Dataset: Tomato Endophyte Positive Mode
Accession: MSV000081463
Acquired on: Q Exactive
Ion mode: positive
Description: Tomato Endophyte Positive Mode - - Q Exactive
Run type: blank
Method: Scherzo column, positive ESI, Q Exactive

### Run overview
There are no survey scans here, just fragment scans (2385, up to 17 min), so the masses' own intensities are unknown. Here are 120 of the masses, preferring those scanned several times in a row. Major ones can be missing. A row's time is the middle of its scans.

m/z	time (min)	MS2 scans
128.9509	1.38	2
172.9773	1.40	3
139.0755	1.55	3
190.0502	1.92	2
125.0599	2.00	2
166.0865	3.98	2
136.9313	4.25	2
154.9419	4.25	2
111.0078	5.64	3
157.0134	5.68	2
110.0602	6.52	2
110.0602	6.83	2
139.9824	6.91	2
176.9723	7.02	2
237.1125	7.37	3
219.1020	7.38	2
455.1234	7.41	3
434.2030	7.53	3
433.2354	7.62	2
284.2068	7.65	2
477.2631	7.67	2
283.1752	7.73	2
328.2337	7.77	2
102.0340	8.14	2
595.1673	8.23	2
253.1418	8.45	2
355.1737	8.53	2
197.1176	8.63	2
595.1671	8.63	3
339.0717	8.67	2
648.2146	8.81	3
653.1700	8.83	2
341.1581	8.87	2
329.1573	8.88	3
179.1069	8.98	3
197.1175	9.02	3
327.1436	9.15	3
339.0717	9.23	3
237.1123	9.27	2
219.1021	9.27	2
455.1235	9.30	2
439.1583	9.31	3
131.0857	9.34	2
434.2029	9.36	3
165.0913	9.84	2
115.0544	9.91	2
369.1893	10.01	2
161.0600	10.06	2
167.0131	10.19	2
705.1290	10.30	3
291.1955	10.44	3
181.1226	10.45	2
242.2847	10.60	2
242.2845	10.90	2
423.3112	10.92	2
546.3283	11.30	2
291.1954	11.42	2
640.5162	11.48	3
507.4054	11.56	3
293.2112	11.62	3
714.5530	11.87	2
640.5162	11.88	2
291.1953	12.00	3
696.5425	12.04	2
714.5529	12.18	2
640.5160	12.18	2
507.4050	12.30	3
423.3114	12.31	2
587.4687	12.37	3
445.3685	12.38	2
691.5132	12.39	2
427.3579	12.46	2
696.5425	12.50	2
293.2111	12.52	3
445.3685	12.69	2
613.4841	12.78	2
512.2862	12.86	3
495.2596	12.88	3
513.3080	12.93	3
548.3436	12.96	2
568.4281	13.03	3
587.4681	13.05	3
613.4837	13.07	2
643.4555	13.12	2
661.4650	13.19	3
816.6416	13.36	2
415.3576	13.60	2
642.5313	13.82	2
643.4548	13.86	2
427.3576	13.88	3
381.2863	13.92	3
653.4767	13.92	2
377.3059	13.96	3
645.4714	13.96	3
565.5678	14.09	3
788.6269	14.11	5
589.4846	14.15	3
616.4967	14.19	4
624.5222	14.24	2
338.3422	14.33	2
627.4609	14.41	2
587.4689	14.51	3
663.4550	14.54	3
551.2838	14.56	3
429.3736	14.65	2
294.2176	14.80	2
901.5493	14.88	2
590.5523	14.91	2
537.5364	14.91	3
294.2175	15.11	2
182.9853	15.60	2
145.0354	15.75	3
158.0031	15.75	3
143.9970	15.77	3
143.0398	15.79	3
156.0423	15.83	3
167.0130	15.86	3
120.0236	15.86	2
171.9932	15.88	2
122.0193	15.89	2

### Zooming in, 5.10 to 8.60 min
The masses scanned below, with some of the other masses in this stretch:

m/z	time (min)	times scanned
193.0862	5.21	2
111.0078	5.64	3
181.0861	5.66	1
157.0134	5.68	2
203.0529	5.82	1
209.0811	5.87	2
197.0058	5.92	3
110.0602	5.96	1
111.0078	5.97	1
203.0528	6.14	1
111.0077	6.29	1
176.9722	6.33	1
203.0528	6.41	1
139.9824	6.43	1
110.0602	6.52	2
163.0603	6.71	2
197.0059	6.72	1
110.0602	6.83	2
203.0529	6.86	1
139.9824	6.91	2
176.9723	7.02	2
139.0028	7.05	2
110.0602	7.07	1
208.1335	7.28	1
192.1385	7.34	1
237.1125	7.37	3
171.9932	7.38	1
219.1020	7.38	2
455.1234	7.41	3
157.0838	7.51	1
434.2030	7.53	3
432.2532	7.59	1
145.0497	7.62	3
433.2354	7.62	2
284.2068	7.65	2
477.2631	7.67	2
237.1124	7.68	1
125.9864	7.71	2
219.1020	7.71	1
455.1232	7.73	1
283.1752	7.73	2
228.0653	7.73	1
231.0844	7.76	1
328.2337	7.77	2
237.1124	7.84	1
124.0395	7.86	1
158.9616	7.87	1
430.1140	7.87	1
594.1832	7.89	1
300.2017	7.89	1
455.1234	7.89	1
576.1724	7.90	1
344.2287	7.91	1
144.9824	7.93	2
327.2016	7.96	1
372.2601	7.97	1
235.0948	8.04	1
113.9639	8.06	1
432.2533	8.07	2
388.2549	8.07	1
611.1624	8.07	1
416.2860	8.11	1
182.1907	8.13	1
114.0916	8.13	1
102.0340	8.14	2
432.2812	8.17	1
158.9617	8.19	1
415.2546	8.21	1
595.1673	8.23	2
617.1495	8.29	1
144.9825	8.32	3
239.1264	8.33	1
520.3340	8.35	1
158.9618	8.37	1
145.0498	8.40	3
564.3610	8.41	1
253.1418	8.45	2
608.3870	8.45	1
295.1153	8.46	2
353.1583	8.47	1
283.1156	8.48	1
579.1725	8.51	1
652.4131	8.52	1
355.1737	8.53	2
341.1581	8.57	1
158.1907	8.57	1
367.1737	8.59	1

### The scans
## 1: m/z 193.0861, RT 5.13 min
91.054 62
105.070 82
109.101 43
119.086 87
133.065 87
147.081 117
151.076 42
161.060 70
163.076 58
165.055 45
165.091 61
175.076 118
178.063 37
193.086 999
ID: Ion formula C11H13O3+; adduct and structure open. This scan alone may not settle the call. Confidence 0.98.
Peaks:
- 193.086 precursor
- 178.063 C10H10O3+•
- 175.076 C11H11O2+ loss of H2O
- 165.091 C10H13O2+ loss of CO
- 165.055 C9H9O3+ loss of C2H4
- 163.076 C10H11O2+ loss of CH2O
- 161.060 C10H9O2+ loss of CH4O
- 151.076 C9H11O2+ loss of C2H2O
- 147.081 C10H11O+ loss of CH2O2
- 133.065 C9H9O+ loss of C2H4O2
- 119.086 C9H11+ loss of C2H2O3
- 109.101 C8H13+ loss of C3O3
- 105.070 C8H9+ loss of C3H4O3
- 91.054 C7H7+ loss of C4H6O3

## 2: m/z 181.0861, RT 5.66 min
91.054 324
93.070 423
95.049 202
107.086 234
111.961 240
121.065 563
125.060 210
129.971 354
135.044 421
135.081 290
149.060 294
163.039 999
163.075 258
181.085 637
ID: C10H13O3+; most likely C10H12O3 as [M+H]+. No structure assigned. Confidence 0.85.
Structure candidates for C10H12O3 [M+H]+, most likely first:
- Coniferyl alcohol, COc1cc(C=CCO)ccc1O 48%
- not listed 52%
Peaks:
- 181.085 precursor
- 163.075 C10H11O2+ loss of H2O
- 149.060 C9H9O2+ loss of CH4O
- 135.081 C9H11O+ loss of CH2O2
- 135.044 C8H7O2+ loss of C2H6O
- 125.060 C7H9O2+ loss of C3H4O
- 121.065 C8H9O+ loss of C2H4O2
- 107.086 C8H11+ loss of C2H2O3
- 95.049 C6H7O+ loss of C4H6O2
- 93.070 C7H9+ loss of C3H4O3
- 91.054 C7H7+ loss of C3H6O3

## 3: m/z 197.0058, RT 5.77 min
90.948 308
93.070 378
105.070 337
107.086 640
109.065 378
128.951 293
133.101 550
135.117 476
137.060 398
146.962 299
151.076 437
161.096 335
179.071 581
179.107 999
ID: Best ion formula, uncertain: C6H6NaO6+. Some main peaks are unassigned, so the spectrum may be mixed.

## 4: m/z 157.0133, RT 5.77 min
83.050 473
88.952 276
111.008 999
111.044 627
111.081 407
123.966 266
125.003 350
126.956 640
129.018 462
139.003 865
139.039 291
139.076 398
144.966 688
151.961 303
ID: C6H5O5+; most likely C6H4O5 as [M+H]+. No structure assigned.

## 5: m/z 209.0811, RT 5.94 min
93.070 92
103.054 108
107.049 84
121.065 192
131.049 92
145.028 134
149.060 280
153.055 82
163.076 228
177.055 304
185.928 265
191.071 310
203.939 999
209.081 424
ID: Ion formula C11H13O4+; adduct and structure open. Confidence 1.00.
Structure candidates, most likely first:
- Sinapaldehyde, COc1cc(C=CC=O)cc(OC)c1O as [M+H]+ 16%
- Genipin, COC(=O)C1=COC(O)C2C(CO)=CCC12 as [M+H-H2O]+ 9%
- not listed 75%
Peaks:
- 209.081 precursor
- 191.071 C11H11O3+ loss of H2O
- 177.055 C10H9O3+ loss of CH4O
- 163.076 C10H11O2+ loss of CH2O2
- 153.055 C8H9O3+ loss of C3H4O
- 149.060 C9H9O2+ loss of C2H4O2
- 145.028 C9H5O2+
- 131.049 C9H7O+ loss of C2H6O3
- 121.065 C8H9O+ loss of C3H4O3
- 107.049 C7H7O+ loss of C4H6O3
- 103.054 C8H7+ loss of C3H6O4
- 93.070 C7H9+ loss of C4H4O4

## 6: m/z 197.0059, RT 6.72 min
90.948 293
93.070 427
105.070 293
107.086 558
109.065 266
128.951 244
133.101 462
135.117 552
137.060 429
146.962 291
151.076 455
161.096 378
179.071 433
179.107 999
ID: Best ion formula, uncertain: C6H6NaO6+. Some main peaks are unassigned, so the spectrum may be mixed.

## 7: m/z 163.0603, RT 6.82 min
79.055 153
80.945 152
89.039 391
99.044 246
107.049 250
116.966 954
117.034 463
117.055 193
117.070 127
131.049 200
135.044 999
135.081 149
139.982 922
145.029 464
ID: Best ion formula, uncertain: C6H11O5+. Some main peaks are unassigned, so the spectrum may be mixed.

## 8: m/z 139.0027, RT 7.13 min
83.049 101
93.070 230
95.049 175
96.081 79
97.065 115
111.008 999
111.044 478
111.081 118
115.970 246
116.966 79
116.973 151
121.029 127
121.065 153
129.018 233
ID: Ion formula C6H3O4+; adduct and structure open. Some main peaks are unassigned, so the spectrum may be mixed.

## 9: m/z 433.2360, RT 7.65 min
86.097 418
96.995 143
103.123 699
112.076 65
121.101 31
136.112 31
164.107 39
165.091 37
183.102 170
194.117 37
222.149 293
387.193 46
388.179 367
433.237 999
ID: Neutral losses: C2H7N to 388.179. By mass alone: 112.076 C6H10NO+, 103.123 C5H15N2+, 86.097 C5H12N+. Commonly read as 86.097 (leucine or isoleucine immonium), though other structures fit.

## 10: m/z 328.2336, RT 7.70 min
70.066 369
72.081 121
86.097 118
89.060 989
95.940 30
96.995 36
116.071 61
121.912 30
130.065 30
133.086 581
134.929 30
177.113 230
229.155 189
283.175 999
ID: Best ion formula, uncertain: C14H34NO7+. Confidence 0.90. Likely class: Organooxygen compounds.
Peaks:
- 283.175 C12H27O7+ loss of C2H7N
- 177.113 C8H17O4+
- 133.086 C6H13O3+
- 89.060 C4H9O2+

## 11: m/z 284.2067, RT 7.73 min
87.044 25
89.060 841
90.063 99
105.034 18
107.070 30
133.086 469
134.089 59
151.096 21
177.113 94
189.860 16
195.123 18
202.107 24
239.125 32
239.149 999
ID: Tentatively 3,6,9,12,15-Pentaoxaheptadecan-1-ol, CCOCCOCCOCCOCCOCCO (C12H26O6, [M+NH4]+). Confidence 0.55. Likely class: Organooxygen compounds.
Structure candidates for C12H26O6 [M+NH4]+, most likely first:
- 3,6,9,12,15-Pentaoxaheptadecan-1-ol, CCOCCOCCOCCOCCOCCO 55%
- not listed 45%
Peaks:
- 239.149 C10H23O6+ loss of C2H7N
- 133.086 C6H13O3+
- 89.060 C4H9O2+

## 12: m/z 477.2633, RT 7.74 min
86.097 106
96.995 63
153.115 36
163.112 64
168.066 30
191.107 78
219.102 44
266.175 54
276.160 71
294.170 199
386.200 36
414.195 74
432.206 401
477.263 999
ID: Neutral losses: C2H7N to 432.206. By mass alone: 163.112 C11H15O+, 86.097 C5H12N+. Commonly read as 86.097 (leucine or isoleucine immonium), though other structures fit. Ranked ion formulas (unconfirmed): C22H41N2O7S+ 0.30.

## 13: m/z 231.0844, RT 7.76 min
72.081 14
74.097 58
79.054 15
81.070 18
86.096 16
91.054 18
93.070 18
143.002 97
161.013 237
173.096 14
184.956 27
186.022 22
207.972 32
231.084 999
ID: By mass alone: 93.070 C7H9+, 91.054 C7H7+, 81.070 C6H9+, 79.054 C6H7+, 72.081 C4H10N+.

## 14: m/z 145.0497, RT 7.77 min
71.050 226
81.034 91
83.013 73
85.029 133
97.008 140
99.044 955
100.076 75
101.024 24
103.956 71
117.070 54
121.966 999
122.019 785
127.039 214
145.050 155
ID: Ion formula C6H9O4+; adduct and structure open. Some main peaks are unassigned, so the spectrum may be mixed.

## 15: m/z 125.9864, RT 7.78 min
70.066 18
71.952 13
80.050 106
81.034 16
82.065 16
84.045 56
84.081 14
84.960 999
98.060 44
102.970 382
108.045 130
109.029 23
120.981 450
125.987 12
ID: Reads as calcium adduct ion (CaC3H4NO2+). Confidence 0.65.

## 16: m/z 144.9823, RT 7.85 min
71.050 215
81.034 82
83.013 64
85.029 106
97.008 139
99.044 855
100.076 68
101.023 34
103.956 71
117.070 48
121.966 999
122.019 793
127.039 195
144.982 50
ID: By mass alone: 83.013 C4H3O2+.

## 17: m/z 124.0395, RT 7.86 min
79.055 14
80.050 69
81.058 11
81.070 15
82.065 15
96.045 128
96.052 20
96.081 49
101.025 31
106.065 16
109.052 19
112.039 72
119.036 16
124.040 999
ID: Best ion formula, uncertain: C6H6NO2+. May be an in-source fragment. Confidence 0.67.
Peaks:
- 124.040 precursor
- 96.045 C5H6NO+ loss of CO
- 80.050 C5H6N+ loss of CO2

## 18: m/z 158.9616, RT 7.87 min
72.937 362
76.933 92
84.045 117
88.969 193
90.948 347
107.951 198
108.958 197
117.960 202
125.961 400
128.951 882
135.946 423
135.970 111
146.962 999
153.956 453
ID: Reads as salt cluster ion. Confidence 0.80.

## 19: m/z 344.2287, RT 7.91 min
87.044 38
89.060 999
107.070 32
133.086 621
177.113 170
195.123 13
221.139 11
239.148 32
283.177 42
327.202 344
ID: C14H30O8, seen as [M+NH4]+; assigned to heptaethylene glycol, OCCOCCOCCOCCOCCOCCOCCO. Confidence 0.96. Likely class: Organooxygen compounds.
Structure candidates for C14H30O8 [M+NH4]+, most likely first:
- heptaethylene glycol, OCCOCCOCCOCCOCCOCCOCCO 96%
- not listed 4%
Peaks:
- 327.202 C14H31O8+ loss of NH3
- 283.177 C12H27O7+ (piece *OCCOCCOCCOCCOCCOCCO)
- 177.113 C8H17O4+ (piece *CCOCCOCCOCCO)
- 133.086 C6H13O3+ (piece *CCOCCOCCO)
- 89.060 C4H9O2+ (piece *CCOCCO)

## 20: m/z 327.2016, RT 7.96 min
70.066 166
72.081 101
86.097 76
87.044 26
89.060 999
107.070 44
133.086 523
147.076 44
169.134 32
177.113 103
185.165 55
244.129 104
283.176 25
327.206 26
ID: Appears at about the same time as scan 19, and the two masses fit one molecule, C14H30O8, as [M+NH4]+ there and [M+H]+ here. Without that clue: By mass alone: 133.086 C6H13O3+, 89.060 C4H9O2+, 86.097 C5H12N+, 72.081 C4H10N+, 70.066 C4H8N+. Commonly read as 133.086 (polyethylene glycol unit), 89.060 (polyethylene glycol unit), 70.066 (proline immonium), though other structures fit.

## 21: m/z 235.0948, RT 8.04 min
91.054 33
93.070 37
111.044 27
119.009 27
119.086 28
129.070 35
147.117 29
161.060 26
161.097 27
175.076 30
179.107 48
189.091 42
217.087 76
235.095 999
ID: Best ion formula, uncertain: C11H16NaO4+. Another ion of the same compound would help confirm this. Confidence 0.85.
Peaks:
- 235.095 precursor
- 175.076 C11H11O2+
- 161.097 C11H13O+
- 161.060 C10H9O2+
- 129.070 C10H9+
- 119.086 C9H11+ loss of C2H5NaO4
- 111.044 C6H7O2+ loss of C5H9NaO2
- 93.070 C7H9+ loss of C4H7NaO4
- 91.054 C7H7+ loss of C4H9NaO4

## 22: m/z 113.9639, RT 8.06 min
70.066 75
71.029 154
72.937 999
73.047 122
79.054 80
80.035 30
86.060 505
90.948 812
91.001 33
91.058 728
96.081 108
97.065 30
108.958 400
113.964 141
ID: Reads as iron adduct ion (FeC2H4NO+). Confidence 0.97.

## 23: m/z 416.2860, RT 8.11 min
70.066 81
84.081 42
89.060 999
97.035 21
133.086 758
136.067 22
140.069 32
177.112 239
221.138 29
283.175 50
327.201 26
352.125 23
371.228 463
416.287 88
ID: C18H42NO9+; most likely C18H38O9 as [M+NH4]+. No structure assigned. Confidence 0.83. Likely class: Organooxygen compounds.
Structure candidates for C18H38O9 [M+NH4]+, most likely first:
- 3,6,9,12,15,18,21,24-octaoxahexacosan-1-ol, CCOCCOCCOCCOCCOCCOCCOCCOCCO 41%
- not listed 59%
Peaks:
- 416.287 precursor
- 371.228 C16H35O9+ loss of C2H7N
- 283.175 C12H27O7+ loss of C6H15NO2
- 177.112 C8H17O4+
- 133.086 C6H13O3+
- 89.060 C4H9O2+

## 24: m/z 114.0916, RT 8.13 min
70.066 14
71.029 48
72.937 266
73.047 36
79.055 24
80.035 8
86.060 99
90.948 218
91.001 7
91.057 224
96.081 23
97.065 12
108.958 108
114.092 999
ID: Ion formula C6H12NO+; adduct and structure open. May be an in-source fragment.

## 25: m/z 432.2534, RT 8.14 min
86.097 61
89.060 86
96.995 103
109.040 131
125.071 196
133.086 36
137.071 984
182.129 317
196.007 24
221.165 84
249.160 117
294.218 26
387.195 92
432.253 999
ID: Ranked ion formulas (unconfirmed): C20H38N3O5S+ 0.66. If right, neutral C20H37N3O5S, [M+H]+. Under C20H38N3O5S+: fragments: 387.195 C18H31N2O5S+, 249.160 C14H21N2O2+, 221.165 C13H21N2O+, 182.129 C9H16N3O+, 137.071 C7H9N2O+, 125.071 C6H9N2O+, 109.040 C5H5N2O+, 96.995 CH5O3S+, 86.097 C5H12N+.

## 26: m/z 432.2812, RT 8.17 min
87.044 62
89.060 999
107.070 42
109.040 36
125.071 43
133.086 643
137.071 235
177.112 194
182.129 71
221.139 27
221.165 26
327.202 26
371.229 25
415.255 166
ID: [M+NH4]+ of C18H38O10, probably Nonaethylene glycol, OCCOCCOCCOCCOCCOCCOCCOCCOCCO. Confidence 0.86. Likely class: Organooxygen compounds.
Structure candidates for C18H38O10 [M+NH4]+, most likely first:
- Nonaethylene glycol, OCCOCCOCCOCCOCCOCCOCCOCCOCCO 86%
- not listed 14%
Peaks:
- 415.255 C18H39O10+ loss of NH3
- 177.112 C8H17O4+ (piece *CCOCCOCCOCCO)
- 133.086 C6H13O3+ (piece *CCOCCOCCO)
- 107.070 C4H11O3+ (piece *OCCOCCO)
- 89.060 C4H9O2+ (piece *CCOCCO)
- 87.044 C4H7O2+

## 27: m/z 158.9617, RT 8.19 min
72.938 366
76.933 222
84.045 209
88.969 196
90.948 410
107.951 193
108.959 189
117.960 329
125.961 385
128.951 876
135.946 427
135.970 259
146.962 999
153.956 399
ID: Reads as salt cluster ion. Confidence 0.80.

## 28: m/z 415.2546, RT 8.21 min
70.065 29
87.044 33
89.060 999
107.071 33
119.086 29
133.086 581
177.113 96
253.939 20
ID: Elutes with scan 26, and the two masses fit one molecule, C18H38O10, as [M+NH4]+ there and [M+H]+ here. C18H38O10, seen as [M+H]+; assigned to Nonaethylene glycol, OCCOCCOCCOCCOCCOCCOCCOCCOCCO. Confidence 0.92. Likely class: Organooxygen compounds.
Structure candidates for C18H38O10 [M+H]+, most likely first:
- Nonaethylene glycol, OCCOCCOCCOCCOCCOCCOCCOCCOCCO 92%
- not listed 8%
Peaks:
- 177.113 C8H17O4+ (piece *CCOCCOCCOCCO)
- 133.086 C6H13O3+ (piece *CCOCCOCCO)
- 89.060 C4H9O2+ (piece *CCOCCO)

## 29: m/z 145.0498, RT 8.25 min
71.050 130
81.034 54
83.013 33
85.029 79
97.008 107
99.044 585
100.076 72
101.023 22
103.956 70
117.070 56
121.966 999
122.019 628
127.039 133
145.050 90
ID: Ion formula C6H9O4+; adduct and structure open. Some main peaks are unassigned, so the spectrum may be mixed.

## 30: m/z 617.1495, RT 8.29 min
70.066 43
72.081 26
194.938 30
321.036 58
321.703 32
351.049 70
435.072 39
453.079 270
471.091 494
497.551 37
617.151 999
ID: Likely 2''-O-rhamnosylisoorietin, CC1OC(OC2C(c3c(O)cc4oc(-c5ccc(O)c(O)c5)cc(=O)c4c3O)OC(CO)C(O)C2O)C(O)C(O)C1O or a close isomer (C27H30O15, [M+Na]+). Confidence 0.87.
Structure candidates for C27H30O15 [M+Na]+, most likely first:
- 2''-O-rhamnosylisoorietin, CC1OC(OC2C(c3c(O)cc4oc(-c5ccc(O)c(O)c5)cc(=O)c4c3O)OC(CO)C(O)C2O)C(O)C(O)C1O 26%
- Orientin 2''-O-rhamnoside, CC1OC(OC2C(c3c(O)cc(O)c4c(=O)cc(-c5ccc(O)c(O)c5)oc34)OC(CO)C(O)C2O)C(O)C(O)C1O 6%
- CC1OC(OC2C(c3c(O)cc(O)c4c(=O)c(O)c(-c5ccc(O)cc5)oc34)OC(CO)C(O)C2O)C(O)C(O)C1O 3%
- not listed 65%
Peaks:
- 617.151 precursor
- 471.091 C21H20NaO11+ loss of C6H10O4
- 453.079 C21H18NaO10+ loss of C6H12O5
- 351.049 C17H12NaO7+

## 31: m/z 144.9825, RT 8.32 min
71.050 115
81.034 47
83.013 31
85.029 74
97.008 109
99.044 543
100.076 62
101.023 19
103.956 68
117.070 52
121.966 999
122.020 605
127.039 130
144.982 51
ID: Unassigned.

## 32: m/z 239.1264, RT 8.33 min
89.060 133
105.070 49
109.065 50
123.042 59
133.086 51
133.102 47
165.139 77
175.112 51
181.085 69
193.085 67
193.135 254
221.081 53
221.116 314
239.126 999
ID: C11H20NaO4+; most likely C11H20O4 as [M+Na]+. No structure assigned. This scan alone may not settle the call. Confidence 0.89.
Peaks:
- 239.126 precursor
- 221.116 C11H18NaO3+ loss of H2O
- 133.102 C10H13+
- 133.086 C6H13O3+ loss of C5H7NaO
- 123.042 C5H8NaO2+ loss of C6H12O2
- 109.065 C7H9O+
- 105.070 C8H9+
- 89.060 C4H9O2+ loss of C7H11NaO2

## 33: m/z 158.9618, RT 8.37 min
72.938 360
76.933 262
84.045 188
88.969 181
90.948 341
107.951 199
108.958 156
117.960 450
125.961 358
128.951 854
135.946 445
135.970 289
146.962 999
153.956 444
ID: Reads as salt cluster ion. Confidence 0.80.

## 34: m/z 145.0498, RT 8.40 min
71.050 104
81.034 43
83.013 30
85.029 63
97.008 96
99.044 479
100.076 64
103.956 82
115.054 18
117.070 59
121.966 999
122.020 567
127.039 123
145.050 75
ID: Ion formula C6H9O4+; adduct and structure open. Some main peaks are unassigned, so the spectrum may be mixed.

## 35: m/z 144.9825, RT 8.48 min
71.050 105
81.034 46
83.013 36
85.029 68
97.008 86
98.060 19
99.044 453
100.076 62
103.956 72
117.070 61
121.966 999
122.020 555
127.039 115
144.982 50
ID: Reads as inorganic or metal-containing ion. This scan alone may not settle the call. Confidence 0.78.

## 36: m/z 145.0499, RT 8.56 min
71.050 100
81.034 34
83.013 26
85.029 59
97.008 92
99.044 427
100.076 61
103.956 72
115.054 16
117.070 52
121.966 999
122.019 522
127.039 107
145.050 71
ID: Ion formula C6H9O4+; adduct and structure open. Some main peaks are unassigned, so the spectrum may be mixed.

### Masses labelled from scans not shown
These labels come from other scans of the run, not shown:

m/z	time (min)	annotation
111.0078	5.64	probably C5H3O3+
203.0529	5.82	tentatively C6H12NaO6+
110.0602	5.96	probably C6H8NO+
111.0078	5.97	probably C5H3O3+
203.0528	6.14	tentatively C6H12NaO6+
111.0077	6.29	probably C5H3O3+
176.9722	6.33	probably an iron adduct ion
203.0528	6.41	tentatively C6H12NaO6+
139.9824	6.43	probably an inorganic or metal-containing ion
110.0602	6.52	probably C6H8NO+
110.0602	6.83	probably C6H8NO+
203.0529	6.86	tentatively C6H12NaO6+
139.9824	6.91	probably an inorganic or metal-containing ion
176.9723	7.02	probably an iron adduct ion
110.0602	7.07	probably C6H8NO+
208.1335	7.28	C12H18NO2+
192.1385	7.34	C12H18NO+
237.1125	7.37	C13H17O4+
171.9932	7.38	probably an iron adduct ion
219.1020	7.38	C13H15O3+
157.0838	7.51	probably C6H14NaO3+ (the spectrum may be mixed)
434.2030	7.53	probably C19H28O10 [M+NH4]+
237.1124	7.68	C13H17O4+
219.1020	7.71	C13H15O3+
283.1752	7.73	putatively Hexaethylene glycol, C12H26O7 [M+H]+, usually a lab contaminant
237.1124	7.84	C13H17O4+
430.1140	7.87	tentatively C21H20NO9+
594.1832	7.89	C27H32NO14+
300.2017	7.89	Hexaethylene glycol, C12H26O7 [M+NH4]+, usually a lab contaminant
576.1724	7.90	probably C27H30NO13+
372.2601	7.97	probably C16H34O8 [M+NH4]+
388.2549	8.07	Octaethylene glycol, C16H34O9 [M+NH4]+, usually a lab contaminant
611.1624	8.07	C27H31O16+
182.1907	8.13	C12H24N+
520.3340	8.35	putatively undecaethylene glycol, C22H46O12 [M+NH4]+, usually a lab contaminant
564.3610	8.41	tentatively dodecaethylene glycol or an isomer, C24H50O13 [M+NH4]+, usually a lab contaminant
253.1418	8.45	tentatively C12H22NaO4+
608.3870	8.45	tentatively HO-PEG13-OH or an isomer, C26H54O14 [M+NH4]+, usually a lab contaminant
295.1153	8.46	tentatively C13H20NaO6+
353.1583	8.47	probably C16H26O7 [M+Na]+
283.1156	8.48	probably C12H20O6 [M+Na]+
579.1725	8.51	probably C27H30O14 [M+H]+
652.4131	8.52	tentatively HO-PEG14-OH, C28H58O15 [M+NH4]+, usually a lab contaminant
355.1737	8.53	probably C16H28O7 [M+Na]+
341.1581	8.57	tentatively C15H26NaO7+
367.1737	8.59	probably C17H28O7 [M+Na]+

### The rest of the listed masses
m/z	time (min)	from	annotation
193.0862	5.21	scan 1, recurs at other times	probably C11H13O3+ (perhaps background, or a peak's tail)
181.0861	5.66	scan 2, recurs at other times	probably C10H12O3 [M+H]+ (perhaps background, or a peak's tail)
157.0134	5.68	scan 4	probably C6H4O5 [M+H]+
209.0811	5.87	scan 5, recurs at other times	C11H13O4+ (perhaps background, or a peak's tail)
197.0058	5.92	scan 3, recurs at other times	tentatively C6H6NaO6+ (the spectrum may be mixed) (perhaps background, or a peak's tail)
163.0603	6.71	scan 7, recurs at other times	tentatively C6H11O5+ (the spectrum may be mixed) (perhaps background, or a peak's tail)
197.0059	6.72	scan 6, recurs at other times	tentatively C6H6NaO6+ (the spectrum may be mixed) (perhaps background, or a peak's tail)
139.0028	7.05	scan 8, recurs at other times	probably C6H3O4+ (the spectrum may be mixed) (perhaps background, or a peak's tail)
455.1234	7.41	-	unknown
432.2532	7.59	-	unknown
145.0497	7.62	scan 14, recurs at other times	probably C6H9O4+ (the spectrum may be mixed) (perhaps background, or a peak's tail)
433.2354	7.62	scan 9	unknown
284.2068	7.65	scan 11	tentatively 3,6,9,12,15-Pentaoxaheptadecan-1-ol, C12H26O6 [M+NH4]+, usually a lab contaminant
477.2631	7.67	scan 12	unknown
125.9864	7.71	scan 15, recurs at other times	probably a calcium adduct ion (perhaps background, or a peak's tail)
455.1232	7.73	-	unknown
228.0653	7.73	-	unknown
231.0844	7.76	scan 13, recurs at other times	unknown (perhaps background, or a peak's tail)
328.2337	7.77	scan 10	tentatively C14H34NO7+
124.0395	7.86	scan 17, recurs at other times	tentatively C6H6NO2+ (perhaps background, or a peak's tail)
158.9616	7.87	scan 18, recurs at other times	probably a salt cluster ion (perhaps background, or a peak's tail)
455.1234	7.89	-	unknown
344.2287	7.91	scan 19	heptaethylene glycol, C14H30O8 [M+NH4]+, usually a lab contaminant
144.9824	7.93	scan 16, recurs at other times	unknown (perhaps background, or a peak's tail)
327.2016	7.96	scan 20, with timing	probably [M+H]+ of the molecule that gives 344.2287 (heptaethylene glycol), usually a lab contaminant
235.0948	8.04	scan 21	tentatively C11H16NaO4+
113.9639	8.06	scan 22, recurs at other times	probably an iron adduct ion (perhaps background, or a peak's tail)
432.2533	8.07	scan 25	unknown
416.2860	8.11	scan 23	probably C18H38O9 [M+NH4]+
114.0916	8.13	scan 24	probably C6H12NO+
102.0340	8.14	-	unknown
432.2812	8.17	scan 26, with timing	probably [M+NH4]+ of the molecule that gives 415.2546 (Nonaethylene glycol), usually a lab contaminant
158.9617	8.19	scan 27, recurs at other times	probably a salt cluster ion (perhaps background, or a peak's tail)
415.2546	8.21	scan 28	Nonaethylene glycol, C18H38O10 [M+H]+, usually a lab contaminant
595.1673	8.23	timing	probably [M+H]+ of the molecule that gives 617.1495 (likely 2''-O-rhamnosylisoorietin or an isomer)
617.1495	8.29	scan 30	likely 2''-O-rhamnosylisoorietin or an isomer, C27H30O15 [M+Na]+
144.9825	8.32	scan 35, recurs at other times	probably an inorganic or metal-containing ion (perhaps background, or a peak's tail)
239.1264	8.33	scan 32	probably C11H20O4 [M+Na]+
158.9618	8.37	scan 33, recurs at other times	probably a salt cluster ion (perhaps background, or a peak's tail)
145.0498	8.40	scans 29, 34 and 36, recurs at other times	probably C6H9O4+ (the spectrum may be mixed) (perhaps background, or a peak's tail)
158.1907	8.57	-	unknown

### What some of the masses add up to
- At 7.91 min, 2 masses probably come from one molecule, heptaethylene glycol (C14H30O8), usually a lab contaminant: 344.2287 [M+NH4]+ and 327.2016 [M+H]+.
- At 8.21 min, 2 masses probably come from one molecule, Nonaethylene glycol (C18H38O10), usually a lab contaminant: 415.2546 [M+H]+ and 432.2812 [M+NH4]+.
- At 8.29 min, 2 masses probably come from one molecule, likely 2''-O-rhamnosylisoorietin or an isomer (C27H30O15): 617.1495 [M+Na]+ and 595.1673 [M+H]+.